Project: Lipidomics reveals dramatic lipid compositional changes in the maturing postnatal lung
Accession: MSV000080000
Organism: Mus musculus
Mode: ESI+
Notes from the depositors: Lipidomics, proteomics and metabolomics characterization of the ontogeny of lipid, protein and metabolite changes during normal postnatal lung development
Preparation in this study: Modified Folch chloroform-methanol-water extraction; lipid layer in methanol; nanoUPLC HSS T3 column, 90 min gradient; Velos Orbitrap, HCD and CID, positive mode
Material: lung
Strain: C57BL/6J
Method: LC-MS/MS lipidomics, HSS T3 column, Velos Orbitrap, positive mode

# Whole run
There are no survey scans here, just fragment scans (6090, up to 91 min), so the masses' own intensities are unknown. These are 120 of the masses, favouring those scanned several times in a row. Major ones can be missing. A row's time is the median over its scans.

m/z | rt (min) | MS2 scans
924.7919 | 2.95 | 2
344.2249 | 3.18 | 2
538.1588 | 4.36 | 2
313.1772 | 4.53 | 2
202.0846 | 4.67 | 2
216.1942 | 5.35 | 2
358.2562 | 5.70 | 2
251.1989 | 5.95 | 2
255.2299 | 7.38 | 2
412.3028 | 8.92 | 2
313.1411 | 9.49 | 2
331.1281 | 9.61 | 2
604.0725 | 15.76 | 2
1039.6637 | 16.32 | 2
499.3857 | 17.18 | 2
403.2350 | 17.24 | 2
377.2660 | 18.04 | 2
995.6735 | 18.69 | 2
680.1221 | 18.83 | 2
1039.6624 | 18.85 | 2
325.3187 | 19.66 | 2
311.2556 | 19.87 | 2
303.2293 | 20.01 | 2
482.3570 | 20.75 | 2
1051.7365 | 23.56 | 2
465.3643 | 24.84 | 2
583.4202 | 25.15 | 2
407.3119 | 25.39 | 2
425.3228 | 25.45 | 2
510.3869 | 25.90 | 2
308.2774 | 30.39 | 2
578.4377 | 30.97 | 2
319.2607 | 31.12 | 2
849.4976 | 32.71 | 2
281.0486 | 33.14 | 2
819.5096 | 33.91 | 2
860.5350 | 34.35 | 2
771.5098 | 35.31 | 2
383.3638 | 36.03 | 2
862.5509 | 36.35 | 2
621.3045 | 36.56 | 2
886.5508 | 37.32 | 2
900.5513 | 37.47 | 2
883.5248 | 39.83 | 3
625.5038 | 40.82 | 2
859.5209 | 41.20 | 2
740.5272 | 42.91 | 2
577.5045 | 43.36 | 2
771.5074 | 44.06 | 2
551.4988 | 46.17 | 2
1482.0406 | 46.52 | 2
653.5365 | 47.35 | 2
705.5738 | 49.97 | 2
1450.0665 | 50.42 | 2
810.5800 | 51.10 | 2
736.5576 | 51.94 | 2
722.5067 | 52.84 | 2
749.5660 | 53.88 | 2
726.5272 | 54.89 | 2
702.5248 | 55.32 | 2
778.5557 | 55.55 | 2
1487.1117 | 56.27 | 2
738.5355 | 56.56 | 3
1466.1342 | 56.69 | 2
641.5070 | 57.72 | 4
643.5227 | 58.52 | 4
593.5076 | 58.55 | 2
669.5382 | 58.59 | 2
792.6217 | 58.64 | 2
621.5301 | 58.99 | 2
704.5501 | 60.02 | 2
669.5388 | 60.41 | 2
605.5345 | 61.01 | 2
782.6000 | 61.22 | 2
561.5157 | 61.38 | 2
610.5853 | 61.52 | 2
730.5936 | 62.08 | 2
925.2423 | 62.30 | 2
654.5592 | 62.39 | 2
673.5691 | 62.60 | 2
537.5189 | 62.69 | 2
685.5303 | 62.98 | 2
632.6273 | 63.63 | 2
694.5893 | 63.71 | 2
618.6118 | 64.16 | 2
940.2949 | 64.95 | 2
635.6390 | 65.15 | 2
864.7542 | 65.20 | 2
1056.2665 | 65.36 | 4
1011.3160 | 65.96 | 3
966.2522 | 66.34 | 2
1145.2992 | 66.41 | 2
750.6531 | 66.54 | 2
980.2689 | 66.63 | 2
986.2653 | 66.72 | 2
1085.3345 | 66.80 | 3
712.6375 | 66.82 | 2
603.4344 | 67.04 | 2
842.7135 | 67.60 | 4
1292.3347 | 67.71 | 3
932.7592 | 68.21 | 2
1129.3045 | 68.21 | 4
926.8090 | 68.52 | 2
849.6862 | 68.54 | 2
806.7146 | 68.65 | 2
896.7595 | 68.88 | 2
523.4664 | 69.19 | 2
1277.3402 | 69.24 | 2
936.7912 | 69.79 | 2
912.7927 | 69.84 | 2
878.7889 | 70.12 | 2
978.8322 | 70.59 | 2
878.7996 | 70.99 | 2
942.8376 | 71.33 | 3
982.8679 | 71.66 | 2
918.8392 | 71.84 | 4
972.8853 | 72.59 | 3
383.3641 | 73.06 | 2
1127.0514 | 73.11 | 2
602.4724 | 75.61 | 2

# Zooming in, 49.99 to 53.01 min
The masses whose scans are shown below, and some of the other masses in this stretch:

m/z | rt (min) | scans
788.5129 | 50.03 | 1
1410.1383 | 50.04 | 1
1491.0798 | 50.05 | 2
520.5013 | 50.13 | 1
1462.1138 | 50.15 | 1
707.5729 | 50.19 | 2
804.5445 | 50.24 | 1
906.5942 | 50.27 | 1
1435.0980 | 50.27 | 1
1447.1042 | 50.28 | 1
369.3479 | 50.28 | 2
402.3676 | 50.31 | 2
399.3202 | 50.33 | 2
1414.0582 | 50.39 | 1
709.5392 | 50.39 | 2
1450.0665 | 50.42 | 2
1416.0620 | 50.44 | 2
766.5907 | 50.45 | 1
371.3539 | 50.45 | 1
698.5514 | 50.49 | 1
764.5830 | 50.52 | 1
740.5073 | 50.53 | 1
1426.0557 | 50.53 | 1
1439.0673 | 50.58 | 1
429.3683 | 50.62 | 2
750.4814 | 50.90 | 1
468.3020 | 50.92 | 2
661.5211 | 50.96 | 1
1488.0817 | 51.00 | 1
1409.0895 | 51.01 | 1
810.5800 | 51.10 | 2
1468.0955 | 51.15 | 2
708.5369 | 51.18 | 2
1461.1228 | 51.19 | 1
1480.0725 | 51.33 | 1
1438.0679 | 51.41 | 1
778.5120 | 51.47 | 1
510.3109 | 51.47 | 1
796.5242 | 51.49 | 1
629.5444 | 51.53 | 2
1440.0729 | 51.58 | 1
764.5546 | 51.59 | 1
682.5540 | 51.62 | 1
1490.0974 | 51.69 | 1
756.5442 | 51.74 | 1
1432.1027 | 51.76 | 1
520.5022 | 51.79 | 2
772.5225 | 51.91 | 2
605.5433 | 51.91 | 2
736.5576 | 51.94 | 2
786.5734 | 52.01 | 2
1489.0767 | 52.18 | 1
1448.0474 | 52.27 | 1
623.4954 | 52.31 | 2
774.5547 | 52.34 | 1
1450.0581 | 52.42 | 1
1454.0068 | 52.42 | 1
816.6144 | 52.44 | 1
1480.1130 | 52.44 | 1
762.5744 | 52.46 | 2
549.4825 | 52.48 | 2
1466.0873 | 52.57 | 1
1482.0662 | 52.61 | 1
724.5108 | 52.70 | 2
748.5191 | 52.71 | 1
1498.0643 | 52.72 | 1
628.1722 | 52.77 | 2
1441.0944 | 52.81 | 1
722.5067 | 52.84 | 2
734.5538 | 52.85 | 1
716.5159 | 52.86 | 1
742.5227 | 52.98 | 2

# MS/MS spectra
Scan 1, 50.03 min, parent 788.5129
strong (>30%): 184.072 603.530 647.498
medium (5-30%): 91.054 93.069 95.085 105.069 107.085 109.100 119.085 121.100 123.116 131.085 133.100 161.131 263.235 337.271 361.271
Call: Composition C45H75NO8P+; not identified further. Estimated probability 1.00.
Peak formulas, by exact mass: m/z 91.054 C7H7+ | m/z 93.069 C7H9+ | m/z 95.085 C7H11+ | m/z 105.069 C8H9+ | m/z 107.085 C8H11+ | m/z 109.100 C8H13+ | m/z 119.085 C9H11+ | m/z 121.100 C9H13+ | m/z 123.116 C9H15+ | m/z 131.085 C10H11+ | m/z 133.100 C10H13+ | m/z 161.131 C12H17+ | m/z 184.072 C5H15NO4P+ | m/z 263.235 C18H31O+ | m/z 337.271 C21H37O3+ | m/z 361.271 C23H37O3+ | m/z 603.530 C39H71O4+ | m/z 647.498 C43H67O4+

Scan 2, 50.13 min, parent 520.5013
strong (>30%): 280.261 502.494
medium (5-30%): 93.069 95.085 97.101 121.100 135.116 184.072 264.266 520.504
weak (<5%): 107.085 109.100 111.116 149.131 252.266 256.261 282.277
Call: A weak lead: Cer 34:1;O2, C34H67NO3, [M+H-H2O]+. Estimated probability 0.66.
Peak formulas, by exact mass: m/z 93.069 C7H9+ | m/z 95.085 C7H11+ | m/z 97.101 C7H13+ | m/z 107.085 C8H11+ | m/z 121.100 C9H13+ | m/z 135.116 C10H15+ | m/z 256.261 C16H34NO+ | m/z 264.266 C18H34N+ | m/z 280.261 C18H34NO+ | m/z 502.494 C34H64NO+ | m/z 520.504 C34H66NO2+ precursor

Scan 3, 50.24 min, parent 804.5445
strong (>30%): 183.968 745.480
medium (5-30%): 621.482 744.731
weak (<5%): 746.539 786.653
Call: Best ion formula, uncertain: C44H80NNaO8P+.

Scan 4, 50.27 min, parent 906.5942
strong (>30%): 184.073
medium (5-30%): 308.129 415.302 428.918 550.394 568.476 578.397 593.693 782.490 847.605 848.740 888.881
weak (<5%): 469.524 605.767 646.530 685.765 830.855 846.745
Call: [M+H]+ of PC 46:12, C54H84NO8P (rule-based lipid annotation).
Peak formulas, by exact mass: m/z 184.073 C5H15NO4P+ | m/z 578.397 C40H52NO2+

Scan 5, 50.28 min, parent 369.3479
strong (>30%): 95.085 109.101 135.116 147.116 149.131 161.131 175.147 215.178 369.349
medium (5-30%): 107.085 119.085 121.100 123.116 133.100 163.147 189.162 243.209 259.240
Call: Tentatively Cholesterol, CC(C)CCCC(C)C1CCC2C3CC=C4CC(O)CCC4(C)C3CCC12C or a related isomer (C27H46O, [M+H-H2O]+). Estimated probability 0.61. Class: Steroids and steroid derivatives.
Ranked candidates for C27H46O [M+H-H2O]+: 0.31 Cholesterol, CC(C)CCCC(C)C1CCC2C3CC=C4CC(O)CCC4(C)C3CCC12C | 0.69 none of these
Peak formulas, by exact mass: m/z 95.085 C7H11+ | m/z 107.085 C8H11+ | m/z 109.101 C8H13+ | m/z 119.085 C9H11+ | m/z 121.100 C9H13+ | m/z 123.116 C9H15+ | m/z 133.100 C10H13+ | m/z 135.116 C10H15+ | m/z 147.116 C11H15+ | m/z 149.131 C11H17+ | m/z 161.131 C12H17+ | m/z 163.147 C12H19+ | m/z 175.147 C13H19+ | m/z 189.162 C14H21+ | m/z 215.178 C16H23+ | m/z 243.209 C18H27+ | m/z 259.240 C19H31+ | m/z 369.349 C27H45+ precursor

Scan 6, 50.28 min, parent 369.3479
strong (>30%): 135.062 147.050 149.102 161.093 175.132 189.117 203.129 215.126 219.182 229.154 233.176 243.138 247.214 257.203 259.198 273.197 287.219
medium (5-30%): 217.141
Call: Composition C27H45+; not identified further. A better scan would help confirm this. Much of the strong signal is not assigned to this ion.

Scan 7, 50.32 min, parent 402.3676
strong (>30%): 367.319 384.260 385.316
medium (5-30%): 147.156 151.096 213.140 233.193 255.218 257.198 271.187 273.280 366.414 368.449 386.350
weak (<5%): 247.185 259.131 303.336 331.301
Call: Composition C27H48NO+; not identified further. A better scan would help confirm this. Much of the strong signal is not assigned to this ion.

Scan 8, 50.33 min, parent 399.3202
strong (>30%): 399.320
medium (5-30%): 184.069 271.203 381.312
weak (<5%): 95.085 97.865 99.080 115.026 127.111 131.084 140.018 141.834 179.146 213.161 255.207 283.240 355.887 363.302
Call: Low-mass fragments fit 131.084 C10H11+, 127.111 C8H15O+, 99.080 C6H11O+, 95.085 C7H11+.

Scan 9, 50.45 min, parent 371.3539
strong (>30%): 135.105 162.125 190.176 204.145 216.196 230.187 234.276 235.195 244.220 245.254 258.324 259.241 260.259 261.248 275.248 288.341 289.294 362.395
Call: Unassigned.

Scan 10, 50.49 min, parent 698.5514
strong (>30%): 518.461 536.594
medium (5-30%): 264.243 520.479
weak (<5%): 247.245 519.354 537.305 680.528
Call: Reads as inorganic or metal-containing ion. A better scan would help confirm this. Estimated probability 0.77.

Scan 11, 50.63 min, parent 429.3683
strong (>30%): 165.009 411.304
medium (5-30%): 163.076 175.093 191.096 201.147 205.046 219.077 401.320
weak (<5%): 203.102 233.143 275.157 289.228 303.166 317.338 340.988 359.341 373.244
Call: Composition C29H49O2+; not identified further. A better scan would help confirm this. Much of the strong signal is not assigned to this ion.

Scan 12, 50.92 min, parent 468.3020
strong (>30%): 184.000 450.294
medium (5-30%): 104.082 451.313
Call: Best ion formula, uncertain: C22H47NO7P+. Estimated probability 0.65.
Peak formulas, by exact mass: m/z 184.000 C3H7NO6P+ | m/z 450.294 C22H45NO6P+

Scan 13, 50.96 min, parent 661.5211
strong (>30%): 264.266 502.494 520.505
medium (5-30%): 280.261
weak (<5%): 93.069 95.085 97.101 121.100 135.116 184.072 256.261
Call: Probably PE-Cer 34:1;O2, C36H73N2O6P, as [M+H]+. Estimated probability 0.83.
Peak formulas, by exact mass: m/z 121.100 C9H13+ | m/z 264.266 C18H34N+ | m/z 280.261 C18H34NO+ | m/z 502.494 C34H64NO+ | m/z 520.505 C34H66NO2+

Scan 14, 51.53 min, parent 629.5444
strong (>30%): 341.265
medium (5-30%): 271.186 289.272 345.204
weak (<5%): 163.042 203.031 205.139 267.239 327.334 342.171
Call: Best ion formula, uncertain: C41H73O4+. Much of the strong signal is not assigned to this ion.

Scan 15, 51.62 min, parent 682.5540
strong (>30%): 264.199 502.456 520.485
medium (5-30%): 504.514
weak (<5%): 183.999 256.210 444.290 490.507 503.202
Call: A weak lead: HexCer 34:1;O2, C40H77NO8, [M+H-H2O]+. A better scan would help confirm this. Estimated probability 0.68.
Peak formulas, by exact mass: m/z 520.485 C37H62N+

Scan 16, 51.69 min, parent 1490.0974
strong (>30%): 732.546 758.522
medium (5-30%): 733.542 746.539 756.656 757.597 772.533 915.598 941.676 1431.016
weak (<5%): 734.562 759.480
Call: Best ion formula, uncertain: C80H160N2NaO16P2+. Another ion of the same compound would help confirm this. Much of the strong signal is not assigned to this ion.

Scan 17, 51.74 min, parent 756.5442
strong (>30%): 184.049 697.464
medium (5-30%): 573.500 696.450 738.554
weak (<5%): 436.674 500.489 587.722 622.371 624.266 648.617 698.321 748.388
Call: Best ion formula, uncertain: C40H80NNaO8P+.

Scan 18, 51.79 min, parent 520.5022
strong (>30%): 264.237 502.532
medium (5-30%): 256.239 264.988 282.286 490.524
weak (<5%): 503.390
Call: Composition C34H66NO2+; not identified further. A better scan would help confirm this. Much of the strong signal is not assigned to this ion.

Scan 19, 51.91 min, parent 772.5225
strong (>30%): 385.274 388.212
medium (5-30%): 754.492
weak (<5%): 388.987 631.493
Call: Composition C45H75NO7P+; not identified further. Estimated probability 0.96. Class: Glycerophospholipids. A better scan would help confirm this.
Peak formulas, by exact mass: m/z 385.274 C28H35N+• | m/z 388.212 C23H33O3P+•

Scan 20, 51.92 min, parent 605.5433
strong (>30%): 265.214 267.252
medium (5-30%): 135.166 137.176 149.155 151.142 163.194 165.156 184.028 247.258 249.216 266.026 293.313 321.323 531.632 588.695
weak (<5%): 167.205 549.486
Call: Composition C39H73O4+; not identified further. A better scan would help confirm this.

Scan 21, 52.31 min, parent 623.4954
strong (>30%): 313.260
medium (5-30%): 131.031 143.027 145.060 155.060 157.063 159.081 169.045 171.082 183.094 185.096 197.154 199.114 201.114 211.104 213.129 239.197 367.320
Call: Composition C41H67O4+; not identified further. A better scan would help confirm this. Much of the strong signal is not assigned to this ion.

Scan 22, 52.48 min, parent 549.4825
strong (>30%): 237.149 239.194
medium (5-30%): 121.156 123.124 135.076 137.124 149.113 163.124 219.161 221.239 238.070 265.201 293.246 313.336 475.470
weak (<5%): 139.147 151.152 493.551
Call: Composition C35H65O4+; not identified further. A better scan would help confirm this.

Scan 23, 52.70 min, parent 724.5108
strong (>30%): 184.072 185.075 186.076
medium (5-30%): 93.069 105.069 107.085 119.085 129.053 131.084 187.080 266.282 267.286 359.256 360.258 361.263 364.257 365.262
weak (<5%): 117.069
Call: Best ion formula, uncertain: C41H73NO7P+. The selected precursor is its M+2 isotope peak.

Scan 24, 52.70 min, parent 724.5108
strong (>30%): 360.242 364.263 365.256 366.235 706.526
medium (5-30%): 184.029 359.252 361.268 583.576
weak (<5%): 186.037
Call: Best ion formula, uncertain: C41H73NO7P+. The selected precursor is its M+2 isotope peak.

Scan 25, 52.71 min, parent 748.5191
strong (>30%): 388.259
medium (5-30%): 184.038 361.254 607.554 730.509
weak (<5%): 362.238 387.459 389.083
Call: Best ion formula, uncertain: C43H75NO7P+. Estimated probability 0.90. Class: Glycerophospholipids. A better scan would help confirm this.
Peak formulas, by exact mass: m/z 184.038 C11H6NO2+ | m/z 388.259 C20H39NO4P+ | m/z 730.509 C43H73NO6P+

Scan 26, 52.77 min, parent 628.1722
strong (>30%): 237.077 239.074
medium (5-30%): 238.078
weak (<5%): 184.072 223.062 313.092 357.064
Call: Tentative formulas, best first: C29H30N3O13+ 0.19.

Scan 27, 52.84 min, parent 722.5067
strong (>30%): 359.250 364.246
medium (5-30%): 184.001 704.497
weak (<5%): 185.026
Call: Composition C41H73NO7P+; not identified further. Estimated probability 0.92. Class: Glycerophospholipids. A better scan would help confirm this.
Peak formulas, by exact mass: m/z 364.246 C21H34NO4+ | m/z 704.497 C41H71NO6P+

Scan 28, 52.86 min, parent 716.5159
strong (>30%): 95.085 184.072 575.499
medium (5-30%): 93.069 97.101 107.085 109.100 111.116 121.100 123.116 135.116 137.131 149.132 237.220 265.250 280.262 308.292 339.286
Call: Composition C39H75NO8P+; not identified further. Estimated probability 1.00. Class: Glycerophospholipids.
Peak formulas, by exact mass: m/z 93.069 C7H9+ | m/z 95.085 C7H11+ | m/z 97.101 C7H13+ | m/z 107.085 C8H11+ | m/z 109.100 C8H13+ | m/z 111.116 C8H15+ | m/z 121.100 C9H13+ | m/z 123.116 C9H15+ | m/z 135.116 C10H15+ | m/z 137.131 C10H17+ | m/z 149.132 C11H17+ | m/z 184.072 C5H15NO4P+ | m/z 237.220 C16H29O+ | m/z 265.250 C18H33O+ | m/z 280.262 C18H34NO+ | m/z 308.292 C20H38NO+ | m/z 339.286 C21H39O3+ | m/z 575.499 C37H67O4+

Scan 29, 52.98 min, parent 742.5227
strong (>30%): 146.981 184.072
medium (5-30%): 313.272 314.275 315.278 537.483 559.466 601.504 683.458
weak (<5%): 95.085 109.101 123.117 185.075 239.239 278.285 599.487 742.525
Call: Best ion formula, uncertain: C41H75NO8P+. The selected precursor is its M+2 isotope peak. Estimated probability 0.70.

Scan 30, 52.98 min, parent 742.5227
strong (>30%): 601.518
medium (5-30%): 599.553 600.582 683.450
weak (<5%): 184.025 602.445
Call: Probably PE 36:4, C41H74NO8P, as [M+H]+. The selected precursor is its M+2 isotope peak. Estimated probability 0.72.

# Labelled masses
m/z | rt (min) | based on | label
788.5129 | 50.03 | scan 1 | C45H75NO8P+
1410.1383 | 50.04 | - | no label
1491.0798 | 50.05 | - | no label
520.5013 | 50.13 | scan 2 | tentatively Cer 34:1;O2, C34H67NO3 [M+H-H2O]+
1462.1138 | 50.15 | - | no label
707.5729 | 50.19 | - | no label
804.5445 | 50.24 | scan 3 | tentatively C44H80NNaO8P+
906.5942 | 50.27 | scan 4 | PC 46:12, C54H84NO8P [M+H]+
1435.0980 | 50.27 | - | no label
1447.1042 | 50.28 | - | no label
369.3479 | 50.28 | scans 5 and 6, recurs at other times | tentatively Cholesterol or an isomer, C27H46O [M+H-H2O]+ (perhaps background, or a peak's tail)
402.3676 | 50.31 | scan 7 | probably C27H48NO+ (the spectrum may be mixed)
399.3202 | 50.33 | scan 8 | no label
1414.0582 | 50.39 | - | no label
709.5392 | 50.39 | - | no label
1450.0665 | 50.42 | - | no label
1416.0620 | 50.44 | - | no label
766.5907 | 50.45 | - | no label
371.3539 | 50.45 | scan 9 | no label
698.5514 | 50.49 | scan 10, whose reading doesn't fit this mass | no label
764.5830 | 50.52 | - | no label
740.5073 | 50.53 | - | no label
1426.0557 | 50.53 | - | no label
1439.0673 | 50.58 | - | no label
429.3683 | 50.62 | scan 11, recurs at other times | probably C29H49O2+ (the spectrum may be mixed) (perhaps background, or a peak's tail)
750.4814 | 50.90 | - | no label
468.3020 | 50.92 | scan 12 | tentatively C22H47NO7P+
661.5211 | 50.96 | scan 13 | likely PE-Cer 34:1;O2, C36H73N2O6P [M+H]+
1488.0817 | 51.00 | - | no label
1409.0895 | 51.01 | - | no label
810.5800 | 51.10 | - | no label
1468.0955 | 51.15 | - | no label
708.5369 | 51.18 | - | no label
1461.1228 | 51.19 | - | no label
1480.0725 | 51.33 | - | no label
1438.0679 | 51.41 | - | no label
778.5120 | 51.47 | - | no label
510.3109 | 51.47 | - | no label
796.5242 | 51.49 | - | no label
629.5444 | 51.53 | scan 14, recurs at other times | tentatively C41H73O4+ (the spectrum may be mixed) (perhaps background, or a peak's tail)
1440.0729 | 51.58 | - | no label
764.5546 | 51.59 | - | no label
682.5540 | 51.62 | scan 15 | tentatively HexCer 34:1;O2, C40H77NO8 [M+H-H2O]+
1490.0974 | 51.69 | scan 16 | tentatively C80H160N2NaO16P2+ (the spectrum may be mixed)
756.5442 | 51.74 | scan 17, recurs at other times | tentatively C40H80NNaO8P+ (perhaps background, or a peak's tail)
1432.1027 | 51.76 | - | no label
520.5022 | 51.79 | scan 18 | probably C34H66NO2+ (the spectrum may be mixed)
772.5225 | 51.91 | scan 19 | probably C45H75NO7P+
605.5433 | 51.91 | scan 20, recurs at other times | probably C39H73O4+ (perhaps background, or a peak's tail)
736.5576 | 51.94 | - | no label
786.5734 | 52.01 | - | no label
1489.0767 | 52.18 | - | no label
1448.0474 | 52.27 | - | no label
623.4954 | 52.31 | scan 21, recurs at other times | probably C41H67O4+ (the spectrum may be mixed) (perhaps background, or a peak's tail)
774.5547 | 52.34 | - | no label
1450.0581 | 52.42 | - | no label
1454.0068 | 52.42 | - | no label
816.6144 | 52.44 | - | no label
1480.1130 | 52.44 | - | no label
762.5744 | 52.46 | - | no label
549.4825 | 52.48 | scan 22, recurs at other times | probably C35H65O4+ (perhaps background, or a peak's tail)
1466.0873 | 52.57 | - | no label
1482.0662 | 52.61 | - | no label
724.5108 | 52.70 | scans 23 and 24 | perhaps an isotope peak of C41H73NO7P+
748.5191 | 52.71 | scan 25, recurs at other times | tentatively C43H75NO7P+ (perhaps background, or a peak's tail)
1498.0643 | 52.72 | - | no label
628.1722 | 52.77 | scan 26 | no label
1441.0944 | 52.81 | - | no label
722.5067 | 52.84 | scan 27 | probably C41H73NO7P+
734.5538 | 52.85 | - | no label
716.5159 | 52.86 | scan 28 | C39H75NO8P+
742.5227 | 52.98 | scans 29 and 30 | perhaps an isotope peak of C41H75NO8P+